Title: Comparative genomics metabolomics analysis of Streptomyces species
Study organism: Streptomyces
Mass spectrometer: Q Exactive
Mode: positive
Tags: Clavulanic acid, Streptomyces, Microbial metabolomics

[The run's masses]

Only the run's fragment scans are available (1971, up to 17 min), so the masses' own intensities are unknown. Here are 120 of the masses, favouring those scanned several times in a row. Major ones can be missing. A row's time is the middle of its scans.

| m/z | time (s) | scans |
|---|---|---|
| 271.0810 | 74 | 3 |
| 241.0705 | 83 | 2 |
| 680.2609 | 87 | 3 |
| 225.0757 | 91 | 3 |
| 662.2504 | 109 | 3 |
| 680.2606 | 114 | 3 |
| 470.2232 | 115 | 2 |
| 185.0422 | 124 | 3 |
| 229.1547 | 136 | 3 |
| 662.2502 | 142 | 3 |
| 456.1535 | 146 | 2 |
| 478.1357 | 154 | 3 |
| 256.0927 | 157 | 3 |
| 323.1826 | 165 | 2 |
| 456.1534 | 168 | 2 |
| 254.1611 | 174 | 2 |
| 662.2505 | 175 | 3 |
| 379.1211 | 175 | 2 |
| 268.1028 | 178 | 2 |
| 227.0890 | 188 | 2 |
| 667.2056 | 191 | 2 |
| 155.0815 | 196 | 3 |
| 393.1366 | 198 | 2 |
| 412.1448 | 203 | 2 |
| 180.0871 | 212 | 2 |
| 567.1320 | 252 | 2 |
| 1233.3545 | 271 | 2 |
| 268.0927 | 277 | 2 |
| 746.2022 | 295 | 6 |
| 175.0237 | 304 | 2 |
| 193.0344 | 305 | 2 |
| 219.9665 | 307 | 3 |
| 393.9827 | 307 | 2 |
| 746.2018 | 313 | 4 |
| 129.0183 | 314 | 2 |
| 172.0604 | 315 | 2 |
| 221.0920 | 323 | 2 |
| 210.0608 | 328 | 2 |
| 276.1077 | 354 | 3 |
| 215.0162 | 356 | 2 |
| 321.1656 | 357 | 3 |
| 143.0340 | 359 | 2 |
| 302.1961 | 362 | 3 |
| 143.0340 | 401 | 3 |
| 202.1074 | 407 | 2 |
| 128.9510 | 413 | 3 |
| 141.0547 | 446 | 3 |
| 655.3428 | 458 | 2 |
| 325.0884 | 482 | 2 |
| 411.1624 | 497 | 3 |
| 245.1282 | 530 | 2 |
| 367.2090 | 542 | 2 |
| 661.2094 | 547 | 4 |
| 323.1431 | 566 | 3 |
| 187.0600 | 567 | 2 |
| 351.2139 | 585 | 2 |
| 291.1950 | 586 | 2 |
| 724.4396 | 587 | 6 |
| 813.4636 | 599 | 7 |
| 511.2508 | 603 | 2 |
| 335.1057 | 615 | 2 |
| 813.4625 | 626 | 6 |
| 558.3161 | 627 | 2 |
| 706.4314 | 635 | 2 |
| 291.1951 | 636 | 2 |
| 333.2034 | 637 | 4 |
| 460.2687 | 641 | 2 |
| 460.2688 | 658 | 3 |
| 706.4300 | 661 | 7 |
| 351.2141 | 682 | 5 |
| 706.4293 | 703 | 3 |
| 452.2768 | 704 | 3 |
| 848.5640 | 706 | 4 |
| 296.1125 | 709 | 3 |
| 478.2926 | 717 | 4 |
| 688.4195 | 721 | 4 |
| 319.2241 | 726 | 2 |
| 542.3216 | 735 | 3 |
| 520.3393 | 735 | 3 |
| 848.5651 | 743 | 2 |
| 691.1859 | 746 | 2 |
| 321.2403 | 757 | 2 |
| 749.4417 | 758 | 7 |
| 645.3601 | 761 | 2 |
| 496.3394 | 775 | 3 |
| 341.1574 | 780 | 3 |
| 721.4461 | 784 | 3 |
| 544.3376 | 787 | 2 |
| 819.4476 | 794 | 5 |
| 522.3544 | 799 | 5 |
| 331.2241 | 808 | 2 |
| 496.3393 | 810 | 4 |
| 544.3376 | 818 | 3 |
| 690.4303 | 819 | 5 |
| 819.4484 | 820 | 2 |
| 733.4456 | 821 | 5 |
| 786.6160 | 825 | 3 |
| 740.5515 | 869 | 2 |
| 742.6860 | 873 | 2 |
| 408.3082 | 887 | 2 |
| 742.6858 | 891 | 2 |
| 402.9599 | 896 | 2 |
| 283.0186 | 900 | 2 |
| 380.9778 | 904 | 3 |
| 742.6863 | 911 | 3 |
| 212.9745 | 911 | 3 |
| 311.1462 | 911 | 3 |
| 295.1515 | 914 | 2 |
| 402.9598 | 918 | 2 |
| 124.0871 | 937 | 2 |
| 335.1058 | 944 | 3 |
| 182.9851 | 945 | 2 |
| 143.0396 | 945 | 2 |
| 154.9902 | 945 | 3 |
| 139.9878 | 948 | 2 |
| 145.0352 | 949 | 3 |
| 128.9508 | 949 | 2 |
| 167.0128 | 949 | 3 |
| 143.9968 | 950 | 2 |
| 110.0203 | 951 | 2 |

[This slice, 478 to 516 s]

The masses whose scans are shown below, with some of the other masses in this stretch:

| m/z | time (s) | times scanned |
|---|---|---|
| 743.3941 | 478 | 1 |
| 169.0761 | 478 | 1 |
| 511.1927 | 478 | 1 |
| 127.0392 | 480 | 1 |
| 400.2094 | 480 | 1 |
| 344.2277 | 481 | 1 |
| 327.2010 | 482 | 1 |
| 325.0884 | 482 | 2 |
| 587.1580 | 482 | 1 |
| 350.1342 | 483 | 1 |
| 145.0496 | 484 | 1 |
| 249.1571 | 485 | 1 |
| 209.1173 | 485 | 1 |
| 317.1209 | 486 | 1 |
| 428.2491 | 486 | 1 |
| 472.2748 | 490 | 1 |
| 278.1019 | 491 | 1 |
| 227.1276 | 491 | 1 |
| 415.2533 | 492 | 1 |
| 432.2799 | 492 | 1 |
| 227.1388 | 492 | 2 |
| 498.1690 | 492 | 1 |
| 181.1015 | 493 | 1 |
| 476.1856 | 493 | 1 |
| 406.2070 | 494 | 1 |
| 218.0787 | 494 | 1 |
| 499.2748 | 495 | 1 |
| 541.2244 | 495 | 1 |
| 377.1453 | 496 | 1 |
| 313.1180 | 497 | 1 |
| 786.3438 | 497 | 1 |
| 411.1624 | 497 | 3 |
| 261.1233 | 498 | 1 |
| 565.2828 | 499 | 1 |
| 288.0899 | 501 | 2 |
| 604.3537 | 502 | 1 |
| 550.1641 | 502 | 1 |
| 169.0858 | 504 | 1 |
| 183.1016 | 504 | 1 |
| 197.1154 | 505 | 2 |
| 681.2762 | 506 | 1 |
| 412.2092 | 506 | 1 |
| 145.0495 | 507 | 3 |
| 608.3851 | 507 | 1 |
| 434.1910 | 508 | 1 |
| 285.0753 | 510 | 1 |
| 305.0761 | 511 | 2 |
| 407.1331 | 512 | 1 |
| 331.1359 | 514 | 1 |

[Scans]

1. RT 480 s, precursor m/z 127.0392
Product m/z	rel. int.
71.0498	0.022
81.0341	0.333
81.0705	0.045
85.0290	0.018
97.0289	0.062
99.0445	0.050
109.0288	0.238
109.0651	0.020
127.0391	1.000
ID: Level 3: related to the [M+H-H2O]+ ion of 3,4-dihydroxyphenylglycol, OCC(O)c1ccc(O)c(O)c1, with -C2H2 (-26.0157 Da). That gives C6H7O3+. The scaffold is a hypothesis.
Peak formulas, by exact mass:
- m/z 71.0498 C4H7O+ (C2O2 lost)
- m/z 81.0341 C5H5O+ (CH2O2 lost)
- m/z 85.0290 C4H5O2+ (C2H2O lost)
- m/z 97.0289 C5H5O2+ (CH2O lost)
- m/z 99.0445 C5H7O2+ (CO lost)
- m/z 109.0288 C6H5O2+ (H2O lost)
- m/z 127.0391 precursor

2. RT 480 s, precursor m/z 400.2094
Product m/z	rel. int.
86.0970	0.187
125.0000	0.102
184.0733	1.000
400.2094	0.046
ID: A weak lead: LPC 8:0;O, C16H34NO8P, [M+H]+. (p = 0.51).
Peak formulas, by exact mass:
- m/z 86.0970 C5H12N+
- m/z 125.0000 C2H6O4P+
- m/z 184.0733 C5H15NO4P+
- m/z 400.2094 precursor

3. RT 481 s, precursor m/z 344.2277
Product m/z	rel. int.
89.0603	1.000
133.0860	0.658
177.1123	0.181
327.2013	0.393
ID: [M+NH4]+ of C14H30O8: heptaethylene glycol, OCCOCCOCCOCCOCCOCCOCCO. (p = 0.96). Likely class: Organooxygen compounds.
Peak formulas, by exact mass:
- m/z 89.0603 C4H9O2+ (piece *CCOCCO)
- m/z 133.0860 C6H13O3+ (piece *CCOCCOCCO)
- m/z 177.1123 C8H17O4+ (piece *CCOCCOCCOCCO)
- m/z 327.2013 C14H31O8+ (NH3 lost)
Ranked candidates for C14H30O8 [M+NH4]+:
- heptaethylene glycol, OCCOCCOCCOCCOCCOCCOCCO (0.96)
- other (0.04)

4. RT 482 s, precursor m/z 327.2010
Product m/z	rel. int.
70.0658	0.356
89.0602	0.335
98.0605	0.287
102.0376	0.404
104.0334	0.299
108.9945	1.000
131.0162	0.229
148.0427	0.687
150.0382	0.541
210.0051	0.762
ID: Comes out with scan 3, and together they fit one molecule, C14H30O8, as [M+NH4]+ there and [M+H]+ here. From this scan alone: Low-mass fragments fit 98.0605 C5H8NO+, 89.0602 C4H9O2+, 70.0658 C4H8N+. Possible markers: 89.0602 (polyethylene glycol unit), 70.0658 (proline immonium). No formula scored well. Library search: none.

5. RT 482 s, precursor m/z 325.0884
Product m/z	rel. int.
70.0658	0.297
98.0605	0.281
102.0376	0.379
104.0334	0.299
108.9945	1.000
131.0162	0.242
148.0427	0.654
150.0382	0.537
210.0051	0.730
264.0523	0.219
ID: Ion C11H21N2O5S2+, likely [M+H]+ of C11H20N2O5S2; structure open. (p = 0.92). Likely class: Carboxylic acids and derivatives. This scan alone may not settle the call.
Peak formulas, by exact mass:
- m/z 70.0658 C4H8N+
- m/z 98.0605 C5H8NO+
- m/z 102.0376 C4H8NS+
- m/z 131.0162 C5H7O2S+ (C6H14N2O3S lost)
- m/z 148.0427 C5H10NO2S+ (C6H11NO3S lost)
- m/z 150.0382 C8H8NS+
- m/z 210.0051 C9H8NOS2+
Ranked candidates for C11H20N2O5S2 [M+H]+:
- CC(C)(SSC(C)(C)C(NC=O)C(=O)O)C(N)C(=O)O (in silico) (0.18)
- other (0.82)

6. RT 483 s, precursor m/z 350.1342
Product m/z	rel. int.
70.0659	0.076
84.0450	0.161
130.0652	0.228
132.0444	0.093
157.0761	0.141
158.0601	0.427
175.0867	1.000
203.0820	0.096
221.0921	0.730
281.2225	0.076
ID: Ion C16H20N3O6+, likely [M+H]+ of C16H19N3O6; structure open. (p = 0.95). Likely class: Carboxylic acids and derivatives.
Peak formulas, by exact mass:
- m/z 70.0659 C4H8N+
- m/z 84.0450 C4H6NO+
- m/z 130.0652 C9H8N+
- m/z 132.0444 C8H6NO+
- m/z 157.0761 C10H9N2+ (C6H11NO6 lost)
- m/z 158.0601 C10H8NO+ (C6H12N2O5 lost)
- m/z 175.0867 C10H11N2O+ (C6H9NO5 lost)
- m/z 203.0820 C11H11N2O2+ (C5H9NO4 lost)
- m/z 221.0921 C11H13N2O3+ (C5H7NO3 lost)
Ranked candidates for C16H19N3O6 [M+H]+:
- NC(CCC(=O)NC(CC1C(=O)Nc2ccccc21)C(=O)O)C(=O)O (in silico) (0.14)
- other (0.86)

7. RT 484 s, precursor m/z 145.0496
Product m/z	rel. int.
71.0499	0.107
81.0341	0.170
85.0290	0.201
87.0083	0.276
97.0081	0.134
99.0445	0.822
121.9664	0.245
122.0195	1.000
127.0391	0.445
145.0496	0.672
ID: Composition C6H9O4+; not identified further. (p = 1.00).
Peak formulas, by exact mass:
- m/z 71.0499 C4H7O+ (C2H2O3 lost)
- m/z 81.0341 C5H5O+ (CH2O2 + H2O lost)
- m/z 85.0290 C4H5O2+ (C2H4O2 lost)
- m/z 87.0083 C3H3O3+ (C3H6O lost)
- m/z 99.0445 C5H7O2+ (CH2O2 lost)
- m/z 127.0391 C6H7O3+ (H2O lost)
- m/z 145.0496 precursor

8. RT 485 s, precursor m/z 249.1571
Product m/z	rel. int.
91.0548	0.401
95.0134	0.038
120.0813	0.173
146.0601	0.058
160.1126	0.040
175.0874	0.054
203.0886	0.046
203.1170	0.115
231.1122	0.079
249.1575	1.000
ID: Ion C12H22N2NaO2+, likely [2M+Na]+ of C6H11NO; structure open. This ion alone may not settle the call. (p = 0.79).
Peak formulas, by exact mass:
- m/z 91.0548 C7H7+
- m/z 95.0134 C5H3O2+
- m/z 120.0813 C8H10N+
- m/z 160.1126 C11H14N+
- m/z 203.1170 C10H16N2NaO+ (C2H6O lost)
- m/z 249.1575 precursor

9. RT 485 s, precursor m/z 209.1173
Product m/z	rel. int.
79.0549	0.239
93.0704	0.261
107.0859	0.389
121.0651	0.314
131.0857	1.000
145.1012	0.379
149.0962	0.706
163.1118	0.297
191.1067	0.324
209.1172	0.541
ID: Composition C12H17O3+; not identified further. (p = 1.00).
Peak formulas, by exact mass:
- m/z 79.0549 C6H7+ (C6H10O3 lost)
- m/z 93.0704 C7H9+ (C5H8O3 lost)
- m/z 107.0859 C8H11+ (C4H6O3 lost)
- m/z 121.0651 C8H9O+ (C4H8O2 lost)
- m/z 131.0857 C10H11+ (C2H6O3 lost)
- m/z 145.1012 C11H13+ (CH2O2 + H2O lost)
- m/z 149.0962 C10H13O+ (C2H4O2 lost)
- m/z 163.1118 C11H15O+ (CH2O2 lost)
- m/z 191.1067 C12H15O2+ (H2O lost)
- m/z 209.1172 precursor

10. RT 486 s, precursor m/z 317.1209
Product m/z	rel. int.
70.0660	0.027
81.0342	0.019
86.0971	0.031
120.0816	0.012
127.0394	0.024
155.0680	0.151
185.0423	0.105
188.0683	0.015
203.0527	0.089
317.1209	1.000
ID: Neutral losses: C6H10O5 to 155.0680. Low-mass fragments fit 127.0394 C6H7O3+, 120.0816 C8H10N+, 86.0971 C5H12N+, 81.0342 C5H5O+. Possible markers: 86.0971 (leucine or isoleucine immonium). No formula scored well. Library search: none.

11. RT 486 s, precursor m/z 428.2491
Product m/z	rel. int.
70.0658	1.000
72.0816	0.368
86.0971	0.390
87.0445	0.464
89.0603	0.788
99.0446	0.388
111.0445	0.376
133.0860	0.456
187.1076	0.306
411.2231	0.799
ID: Composition C18H38NO10+; not identified further. (p = 0.94).
Peak formulas, by exact mass:
- m/z 87.0445 C4H7O2+
- m/z 89.0603 C4H9O2+
- m/z 99.0446 C5H7O2+
- m/z 111.0445 C6H7O2+
- m/z 133.0860 C6H13O3+
- m/z 411.2231 C18H35O10+ (NH3 lost)

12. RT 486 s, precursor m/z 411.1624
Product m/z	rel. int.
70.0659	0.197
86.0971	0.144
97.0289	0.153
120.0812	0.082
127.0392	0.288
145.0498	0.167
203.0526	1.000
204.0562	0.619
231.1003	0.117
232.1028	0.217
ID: Neutral losses: C6H12O6 to 231.1003. Low-mass fragments fit 145.0498 C6H9O4+, 127.0392 C6H7O3+, 120.0812 C8H10N+, 97.0289 C5H5O2+, 86.0971 C5H12N+. No formula scored well. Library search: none.

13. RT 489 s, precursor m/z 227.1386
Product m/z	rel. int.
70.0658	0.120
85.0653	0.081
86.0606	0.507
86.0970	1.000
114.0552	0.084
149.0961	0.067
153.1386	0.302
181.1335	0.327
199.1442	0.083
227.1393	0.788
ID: Ion C11H19N2O3+, likely [M+H]+ of C11H18N2O3; structure open. (p = 0.96). Likely class: Carboxylic acids and derivatives.
Peak formulas, by exact mass:
- m/z 70.0658 C4H8N+ (C7H11NO3 lost)
- m/z 85.0653 C5H9O+ (C6H10N2O2 lost)
- m/z 86.0606 C4H8NO+ (C7H11NO2 lost)
- m/z 86.0970 C5H12N+ (C6H7NO3 lost)
- m/z 114.0552 C5H8NO2+ (C6H11NO lost)
- m/z 149.0961 C10H13O+ (CH6N2O2 lost)
- m/z 153.1386 C9H17N2+ (C2H2O3 lost)
- m/z 181.1335 C10H17N2O+ (CH2O2 lost)
- m/z 199.1442 C10H19N2O2+ (CO lost)
- m/z 227.1393 precursor
Ranked candidates for C11H18N2O3 [M+H]+:
- CC(C)CC1NC(=O)C2C(O)CCN2C1=O (0.27)
- cyclo(L-Leu-L-4-Hyp), CC(C)CC1NC(=O)C2CC(O)CN2C1=O (0.12)
- cyclo(2-Hydroxy-Pro-Leu), CC(C)CC1NC(=O)C2(O)CCCN2C1=O (0.09)
- CCC(C)C1NC(=O)C2C(O)CCN2C1=O (0.06)
- CC(C)CC1N=C(O)C2CCC(O)N2C1=O (0.06)
- other (0.40)

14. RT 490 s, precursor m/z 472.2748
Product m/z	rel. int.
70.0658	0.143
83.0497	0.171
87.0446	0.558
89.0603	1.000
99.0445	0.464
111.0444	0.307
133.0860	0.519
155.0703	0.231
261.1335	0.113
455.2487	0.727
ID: Composition C20H42NO11+; not identified further. (p = 0.97).
Peak formulas, by exact mass:
- m/z 83.0497 C5H7O+
- m/z 87.0446 C4H7O2+
- m/z 89.0603 C4H9O2+
- m/z 99.0445 C5H7O2+
- m/z 111.0444 C6H7O2+
- m/z 133.0860 C6H13O3+
- m/z 155.0703 C8H11O3+
- m/z 455.2487 C20H39O11+ (NH3 lost)

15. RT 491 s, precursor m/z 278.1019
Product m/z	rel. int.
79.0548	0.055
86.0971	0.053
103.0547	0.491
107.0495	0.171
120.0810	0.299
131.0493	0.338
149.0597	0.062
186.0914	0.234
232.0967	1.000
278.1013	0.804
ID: Neutral losses: CH2O2 to 232.0967. Low-mass fragments fit 131.0493 C9H7O+, 120.0810 C8H10N+, 107.0495 C7H7O+, 103.0547 C8H7+, 86.0971 C5H12N+, 79.0548 C6H7+. Possible markers: 120.0810 (phenylalanine immonium). No formula scored well. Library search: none.

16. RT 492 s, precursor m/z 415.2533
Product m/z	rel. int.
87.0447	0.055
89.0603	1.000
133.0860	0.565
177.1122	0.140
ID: C18H38O10, [M+H]+: Nonaethylene glycol or an isomer (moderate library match). OCCOCCOCCOCCOCCOCCOCCOCCOCCO. Compound class: Organic oxygen compounds > Organooxygen compounds.
Peak formulas, by exact mass:
- m/z 87.0447 C4H7O2+
- m/z 89.0603 C4H9O2+
- m/z 133.0860 C6H13O3+
- m/z 177.1122 C8H17O4+

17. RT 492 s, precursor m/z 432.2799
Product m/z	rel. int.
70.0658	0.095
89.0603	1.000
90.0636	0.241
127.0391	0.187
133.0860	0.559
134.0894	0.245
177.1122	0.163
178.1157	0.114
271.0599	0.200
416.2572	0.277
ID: Elutes with scan 16, and the two masses fit one molecule, C18H38O10, as [M+H]+ there and [M+NH4]+ here. Likely Nonaethylene glycol, OCCOCCOCCOCCOCCOCCOCCOCCOCCO (C18H38O10, [M+NH4]+). (p = 0.84).
Peak formulas, by exact mass:
- m/z 89.0603 C4H9O2+ (piece *CCOCCO)
- m/z 127.0391 C6H7O3+
- m/z 133.0860 C6H13O3+ (piece *CCOCCOCCO)
- m/z 177.1122 C8H17O4+ (piece *CCOCCOCCOCCO)
Ranked candidates for C18H38O10 [M+NH4]+:
- Nonaethylene glycol, OCCOCCOCCOCCOCCOCCOCCOCCOCCO (0.84)
- other (0.16)

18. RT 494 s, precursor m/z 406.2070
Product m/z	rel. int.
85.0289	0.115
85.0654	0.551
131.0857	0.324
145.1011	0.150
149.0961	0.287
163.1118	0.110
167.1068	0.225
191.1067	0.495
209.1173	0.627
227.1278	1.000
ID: Composition C18H32NO9+; not identified further. (p = 1.00). Likely class: Fatty Acyls.
Peak formulas, by exact mass:
- m/z 85.0289 C4H5O2+
- m/z 85.0654 C5H9O+
- m/z 131.0857 C10H11+
- m/z 145.1011 C11H13+
- m/z 149.0961 C10H13O+
- m/z 163.1118 C11H15O+
- m/z 167.1068 C10H15O2+
- m/z 191.1067 C12H15O2+
- m/z 209.1173 C12H17O3+ (C6H15NO6 lost)
- m/z 227.1278 C12H19O4+ (C6H13NO5 lost)

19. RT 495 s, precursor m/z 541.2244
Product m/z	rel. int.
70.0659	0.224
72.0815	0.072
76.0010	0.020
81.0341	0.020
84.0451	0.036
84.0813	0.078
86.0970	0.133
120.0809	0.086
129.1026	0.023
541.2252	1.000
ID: Low-mass fragments fit 129.1026 C6H13N2O+, 120.0809 C8H10N+, 86.0970 C5H12N+, 84.0813 C5H10N+, 84.0451 C4H6NO+, 81.0341 C5H5O+, 72.0815 C4H10N+. Possible markers: 120.0809 (phenylalanine immonium), 86.0970 (leucine or isoleucine immonium), 84.0813 (lysine or pipecolate immonium). No formula scored well. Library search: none.

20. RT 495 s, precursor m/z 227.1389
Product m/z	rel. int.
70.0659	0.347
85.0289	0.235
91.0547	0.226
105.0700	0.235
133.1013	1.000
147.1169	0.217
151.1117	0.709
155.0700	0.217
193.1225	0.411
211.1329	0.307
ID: Best ion formula, uncertain: C11H19N2O3+. (p = 0.56).
Peak formulas, by exact mass:
- m/z 70.0659 C4H8N+ (C7H11NO3 lost)
- m/z 85.0289 C4H5O2+ (C7H14N2O lost)
- m/z 91.0547 C7H7+ (C4H12N2O3 lost)
- m/z 105.0700 C8H9+ (C3H10N2O3 lost)
- m/z 133.1013 C10H13+ (CH6N2O3 lost)
- m/z 151.1117 C10H15O+ (CH4N2O2 lost)
- m/z 155.0700 C8H11O3+ (C3H8N2 lost)

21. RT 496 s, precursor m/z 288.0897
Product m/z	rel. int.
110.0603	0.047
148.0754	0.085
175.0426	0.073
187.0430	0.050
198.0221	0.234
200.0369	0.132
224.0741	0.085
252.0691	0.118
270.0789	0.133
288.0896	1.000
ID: Best ion formula, uncertain: C12H18NO5S+. (p = 0.87).
Peak formulas, by exact mass:
- m/z 110.0603 C6H8NO+ (C6H10O4S lost)
- m/z 148.0754 C9H10NO+ (C3H8O4S lost)
- m/z 175.0426 C7H11O3S+ (C5H7NO2 lost)
- m/z 187.0430 C8H11O3S+ (C4H7NO2 lost)
- m/z 198.0221 C8H8NO3S+ (C4H10O2 lost)
- m/z 224.0741 C11H14NO2S+ (CH2O2 + H2O lost)
- m/z 252.0691 C12H14NO3S+ (2 H2O lost)
- m/z 288.0896 precursor

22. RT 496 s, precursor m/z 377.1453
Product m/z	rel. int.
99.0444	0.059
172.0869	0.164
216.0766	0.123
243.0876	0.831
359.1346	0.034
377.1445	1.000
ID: [M+H]+ of Riboflavin (C17H20N4O6); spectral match. Cc1cc2nc3c(=O)[nH]c(=O)nc-3n(CC(O)C(O)C(O)CO)c2cc1C. Compound class: Organoheterocyclic compounds / Pteridines and derivatives.
Peak formulas, by exact mass:
- m/z 99.0444 C5H7O2+
- m/z 172.0869 C10H10N3+
- m/z 216.0766 C11H10N3O2+ (C6H11NO4 lost)
- m/z 377.1445 precursor

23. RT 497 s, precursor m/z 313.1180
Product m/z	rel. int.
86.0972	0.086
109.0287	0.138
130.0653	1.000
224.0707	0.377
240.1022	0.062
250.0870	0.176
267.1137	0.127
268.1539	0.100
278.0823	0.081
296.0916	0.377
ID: Ion C17H17N2O4+, likely [M+H]+ of C17H16N2O4; structure open. (p = 0.93).
Peak formulas, by exact mass:
- m/z 109.0287 C6H5O2+
- m/z 130.0653 C9H8N+ (C8H9NO4 lost)
- m/z 224.0707 C14H10NO2+ (C3H7NO2 lost)
- m/z 240.1022 C15H14NO2+ (C2H3NO2 lost)
- m/z 250.0870 C16H12NO2+ (CH5NO2 lost)
- m/z 267.1137 C16H15N2O2+ (CH2O2 lost)
- m/z 278.0823 C17H12NO3+ (H2O + NH3 lost)

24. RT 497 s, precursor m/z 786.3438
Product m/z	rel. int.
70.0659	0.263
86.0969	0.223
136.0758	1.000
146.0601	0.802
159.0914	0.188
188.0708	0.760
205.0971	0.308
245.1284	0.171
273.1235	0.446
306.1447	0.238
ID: Low-mass fragments fit 146.0601 C9H8NO+, 136.0758 C8H10NO+, 86.0969 C5H12N+. Possible markers: 136.0758 (tyrosine immonium), 86.0969 (leucine or isoleucine immonium). No formula scored well. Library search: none.

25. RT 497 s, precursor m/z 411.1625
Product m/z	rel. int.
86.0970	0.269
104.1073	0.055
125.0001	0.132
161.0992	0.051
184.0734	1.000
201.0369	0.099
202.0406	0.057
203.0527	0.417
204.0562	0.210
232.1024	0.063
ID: Low-mass fragments fit 104.1073 C5H14NO+, 86.0970 C5H12N+. No formula scored well. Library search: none.

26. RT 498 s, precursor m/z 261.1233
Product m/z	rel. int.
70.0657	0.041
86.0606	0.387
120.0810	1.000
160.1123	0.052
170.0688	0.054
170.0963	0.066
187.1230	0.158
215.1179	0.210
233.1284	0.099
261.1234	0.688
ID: Formula C14H16N2O3, ion [M+H]+. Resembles cyclo(-L-Phe-D-6-Hyp) (C1(=O)C(Cc2ccccc2)NC(=O)C2(O)CCCN12) but not peak for peak; possibly an isomer.
Peak formulas, by exact mass:
- m/z 70.0657 C4H8N+ (C10H9NO3 lost)
- m/z 86.0606 C4H8NO+ (C10H9NO2 lost)
- m/z 120.0810 C8H10N+ (C6H7NO3 lost)
- m/z 160.1123 C11H14N+ (C3H3NO3 lost)
- m/z 170.0963 C12H12N+ (C2H5NO3 lost)
- m/z 187.1230 C12H15N2+ (C2H2O3 lost)
- m/z 215.1179 C13H15N2O+ (CH2O2 lost)
- m/z 261.1234 precursor

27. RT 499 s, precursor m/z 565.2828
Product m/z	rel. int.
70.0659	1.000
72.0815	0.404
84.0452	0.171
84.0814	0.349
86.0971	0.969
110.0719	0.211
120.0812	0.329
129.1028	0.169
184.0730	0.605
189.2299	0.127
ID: Low-mass fragments fit 129.1028 C6H13N2O+, 120.0812 C8H10N+, 110.0719 C5H8N3+, 86.0971 C5H12N+, 84.0814 C5H10N+. Possible markers: 120.0812 (phenylalanine immonium), 110.0719 (histidine immonium), 84.0814 (lysine or pipecolate immonium). No formula scored well. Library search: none.

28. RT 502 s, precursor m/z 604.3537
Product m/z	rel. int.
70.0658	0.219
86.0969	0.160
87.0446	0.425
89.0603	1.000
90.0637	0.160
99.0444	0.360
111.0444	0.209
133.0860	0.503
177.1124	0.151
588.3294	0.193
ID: Composition C26H54NO14+; not identified further. (p = 0.98).
Peak formulas, by exact mass:
- m/z 87.0446 C4H7O2+
- m/z 89.0603 C4H9O2+
- m/z 99.0444 C5H7O2+
- m/z 111.0444 C6H7O2+
- m/z 133.0860 C6H13O3+
- m/z 177.1124 C8H17O4+

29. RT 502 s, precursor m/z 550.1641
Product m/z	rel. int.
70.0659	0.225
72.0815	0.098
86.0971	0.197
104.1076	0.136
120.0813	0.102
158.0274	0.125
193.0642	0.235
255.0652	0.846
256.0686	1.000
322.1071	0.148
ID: Low-mass fragments fit 120.0813 C8H10N+, 104.1076 C5H14NO+, 86.0971 C5H12N+. Possible markers: 86.0971 (leucine or isoleucine immonium). No formula scored well. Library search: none.

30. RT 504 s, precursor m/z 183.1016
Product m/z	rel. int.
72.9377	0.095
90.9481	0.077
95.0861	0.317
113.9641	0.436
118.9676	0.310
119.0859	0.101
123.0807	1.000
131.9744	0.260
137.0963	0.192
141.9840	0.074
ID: Composition C10H15O3+; not identified further. (p = 0.90).
Peak formulas, by exact mass:
- m/z 95.0861 C7H11+ (C3H4O3 lost)
- m/z 119.0859 C9H11+ (CH2O2 + H2O lost)
- m/z 123.0807 C8H11O+ (C2H4O2 lost)
- m/z 137.0963 C9H13O+ (CH2O2 lost)

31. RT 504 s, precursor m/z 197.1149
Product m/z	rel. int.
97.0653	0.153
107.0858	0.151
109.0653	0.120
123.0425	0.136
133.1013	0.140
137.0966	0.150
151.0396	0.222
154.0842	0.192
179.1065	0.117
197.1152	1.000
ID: No formula scored well. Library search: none.

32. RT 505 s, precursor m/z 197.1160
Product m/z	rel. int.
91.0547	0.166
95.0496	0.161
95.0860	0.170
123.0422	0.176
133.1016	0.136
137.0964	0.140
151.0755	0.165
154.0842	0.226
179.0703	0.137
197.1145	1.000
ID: Neutral losses: C2H6O to 151.0755, C2H4O2 to 137.0964, CH2O2 + H2O to 133.1016. Low-mass fragments fit 137.0964 C9H13O+, 133.1016 C10H13+, 95.0860 C7H11+, 95.0496 C6H7O+, 91.0547 C7H7+. Possible markers: 91.0547 (benzyl or tropylium). No formula scored well. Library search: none.

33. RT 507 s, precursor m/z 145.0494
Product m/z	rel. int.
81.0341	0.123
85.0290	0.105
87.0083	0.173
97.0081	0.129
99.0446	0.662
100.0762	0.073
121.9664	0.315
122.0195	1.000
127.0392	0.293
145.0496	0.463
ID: Composition C6H9O4+; not identified further.

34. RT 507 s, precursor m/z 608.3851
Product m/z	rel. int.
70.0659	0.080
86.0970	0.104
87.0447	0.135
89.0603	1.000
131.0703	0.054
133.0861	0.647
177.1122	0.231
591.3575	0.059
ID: Composition C26H58NO14+; not identified further. (p = 0.99).
Peak formulas, by exact mass:
- m/z 87.0447 C4H7O2+
- m/z 89.0603 C4H9O2+
- m/z 131.0703 C6H11O3+
- m/z 133.0861 C6H13O3+
- m/z 177.1122 C8H17O4+

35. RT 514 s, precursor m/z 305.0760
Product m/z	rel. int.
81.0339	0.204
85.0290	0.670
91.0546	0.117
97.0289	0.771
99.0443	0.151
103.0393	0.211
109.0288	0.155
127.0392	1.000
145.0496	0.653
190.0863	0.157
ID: Low-mass fragments fit 127.0392 C6H7O3+, 109.0288 C6H5O2+, 103.0393 C4H7O3+, 99.0443 C5H7O2+, 97.0289 C5H5O2+, 91.0546 C7H7+, 85.0290 C4H5O2+, 81.0339 C5H5O+. Ranked ion formulas (unconfirmed): C14H13N2O6+ 0.14. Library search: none.

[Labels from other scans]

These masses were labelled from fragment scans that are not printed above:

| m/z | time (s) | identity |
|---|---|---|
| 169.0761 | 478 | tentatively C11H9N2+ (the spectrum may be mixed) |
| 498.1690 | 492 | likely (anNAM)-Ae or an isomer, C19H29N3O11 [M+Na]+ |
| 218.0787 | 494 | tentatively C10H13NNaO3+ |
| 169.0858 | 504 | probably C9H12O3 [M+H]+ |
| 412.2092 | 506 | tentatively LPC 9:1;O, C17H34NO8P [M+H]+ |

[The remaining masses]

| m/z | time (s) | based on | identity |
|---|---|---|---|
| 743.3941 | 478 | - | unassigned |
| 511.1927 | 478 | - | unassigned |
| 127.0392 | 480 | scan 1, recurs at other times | C6H7O3+ (perhaps background, or a peak's tail) |
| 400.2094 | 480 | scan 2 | tentatively LPC 8:0;O, C16H34NO8P [M+H]+ |
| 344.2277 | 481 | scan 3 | heptaethylene glycol, C14H30O8 [M+NH4]+, usually a lab contaminant |
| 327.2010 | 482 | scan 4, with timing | probably [M+H]+ of the molecule that gives 344.2277 (heptaethylene glycol), usually a lab contaminant |
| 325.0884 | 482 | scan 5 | probably C11H20N2O5S2 [M+H]+ |
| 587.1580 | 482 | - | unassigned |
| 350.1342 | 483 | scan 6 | probably C16H19N3O6 [M+H]+ |
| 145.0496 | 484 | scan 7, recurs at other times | C6H9O4+ (perhaps background, or a peak's tail) |
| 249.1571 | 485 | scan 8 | probably C6H11NO [2M+Na]+ |
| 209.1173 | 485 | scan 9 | C12H17O3+ |
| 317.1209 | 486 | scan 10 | unassigned |
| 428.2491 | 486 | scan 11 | C18H38NO10+ |
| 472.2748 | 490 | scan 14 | C20H42NO11+ |
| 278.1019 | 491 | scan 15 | unassigned |
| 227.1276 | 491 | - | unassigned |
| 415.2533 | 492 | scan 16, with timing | probably [M+H]+ of the molecule that gives 432.2799 (likely Nonaethylene glycol), usually a lab contaminant |
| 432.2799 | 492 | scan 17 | likely Nonaethylene glycol, C18H38O10 [M+NH4]+, usually a lab contaminant |
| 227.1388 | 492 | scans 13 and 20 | probably C11H18N2O3 [M+H]+ |
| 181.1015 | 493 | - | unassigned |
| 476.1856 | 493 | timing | probably [M+H]+ of the molecule that gives 498.1690 (likely (anNAM)-Ae or an isomer) |
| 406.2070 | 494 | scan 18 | C18H32NO9+ |
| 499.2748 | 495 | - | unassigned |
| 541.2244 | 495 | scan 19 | unassigned |
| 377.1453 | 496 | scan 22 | putatively Riboflavin, C17H20N4O6 [M+H]+ |
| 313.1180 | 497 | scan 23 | probably C17H16N2O4 [M+H]+ |
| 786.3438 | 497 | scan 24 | unassigned |
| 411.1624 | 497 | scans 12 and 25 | unassigned |
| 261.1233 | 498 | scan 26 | tentatively cyclo(-L-Phe-D-6-Hyp) or an isomer, C14H16N2O3 [M+H]+ |
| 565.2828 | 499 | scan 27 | unassigned |
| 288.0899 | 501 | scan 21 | tentatively C12H18NO5S+ |
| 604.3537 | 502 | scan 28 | C26H54NO14+ |
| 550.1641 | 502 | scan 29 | unassigned |
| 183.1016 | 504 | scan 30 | C10H15O3+ |
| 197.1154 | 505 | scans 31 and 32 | unassigned |
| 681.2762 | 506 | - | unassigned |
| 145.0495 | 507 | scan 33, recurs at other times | probably C6H9O4+ (perhaps background, or a peak's tail) |
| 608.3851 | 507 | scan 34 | C26H58NO14+ |
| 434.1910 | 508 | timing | probably [M+Na]+ of the molecule that gives 412.2092 (tentatively LPC 9:1;O) |
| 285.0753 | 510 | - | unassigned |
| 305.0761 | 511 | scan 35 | unassigned |
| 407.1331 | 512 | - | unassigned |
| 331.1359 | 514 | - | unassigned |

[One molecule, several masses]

- At 481 s, 2 masses probably come from one molecule, heptaethylene glycol (C14H30O8), usually a lab contaminant: 344.2277 [M+NH4]+ and 327.2010 [M+H]+.
- At 492 s, 2 masses probably come from one molecule, likely Nonaethylene glycol (C18H38O10), usually a lab contaminant: 432.2799 [M+NH4]+ and 415.2533 [M+H]+.
- At 492 s, 2 masses probably come from one molecule, likely (anNAM)-Ae or an isomer (C19H29N3O11): 498.1690 [M+Na]+ and 476.1856 [M+H]+.
- At 506 s, 2 masses probably come from one molecule, tentatively LPC 9:1;O (C17H34NO8P): 412.2092 [M+H]+ and 434.1910 [M+Na]+.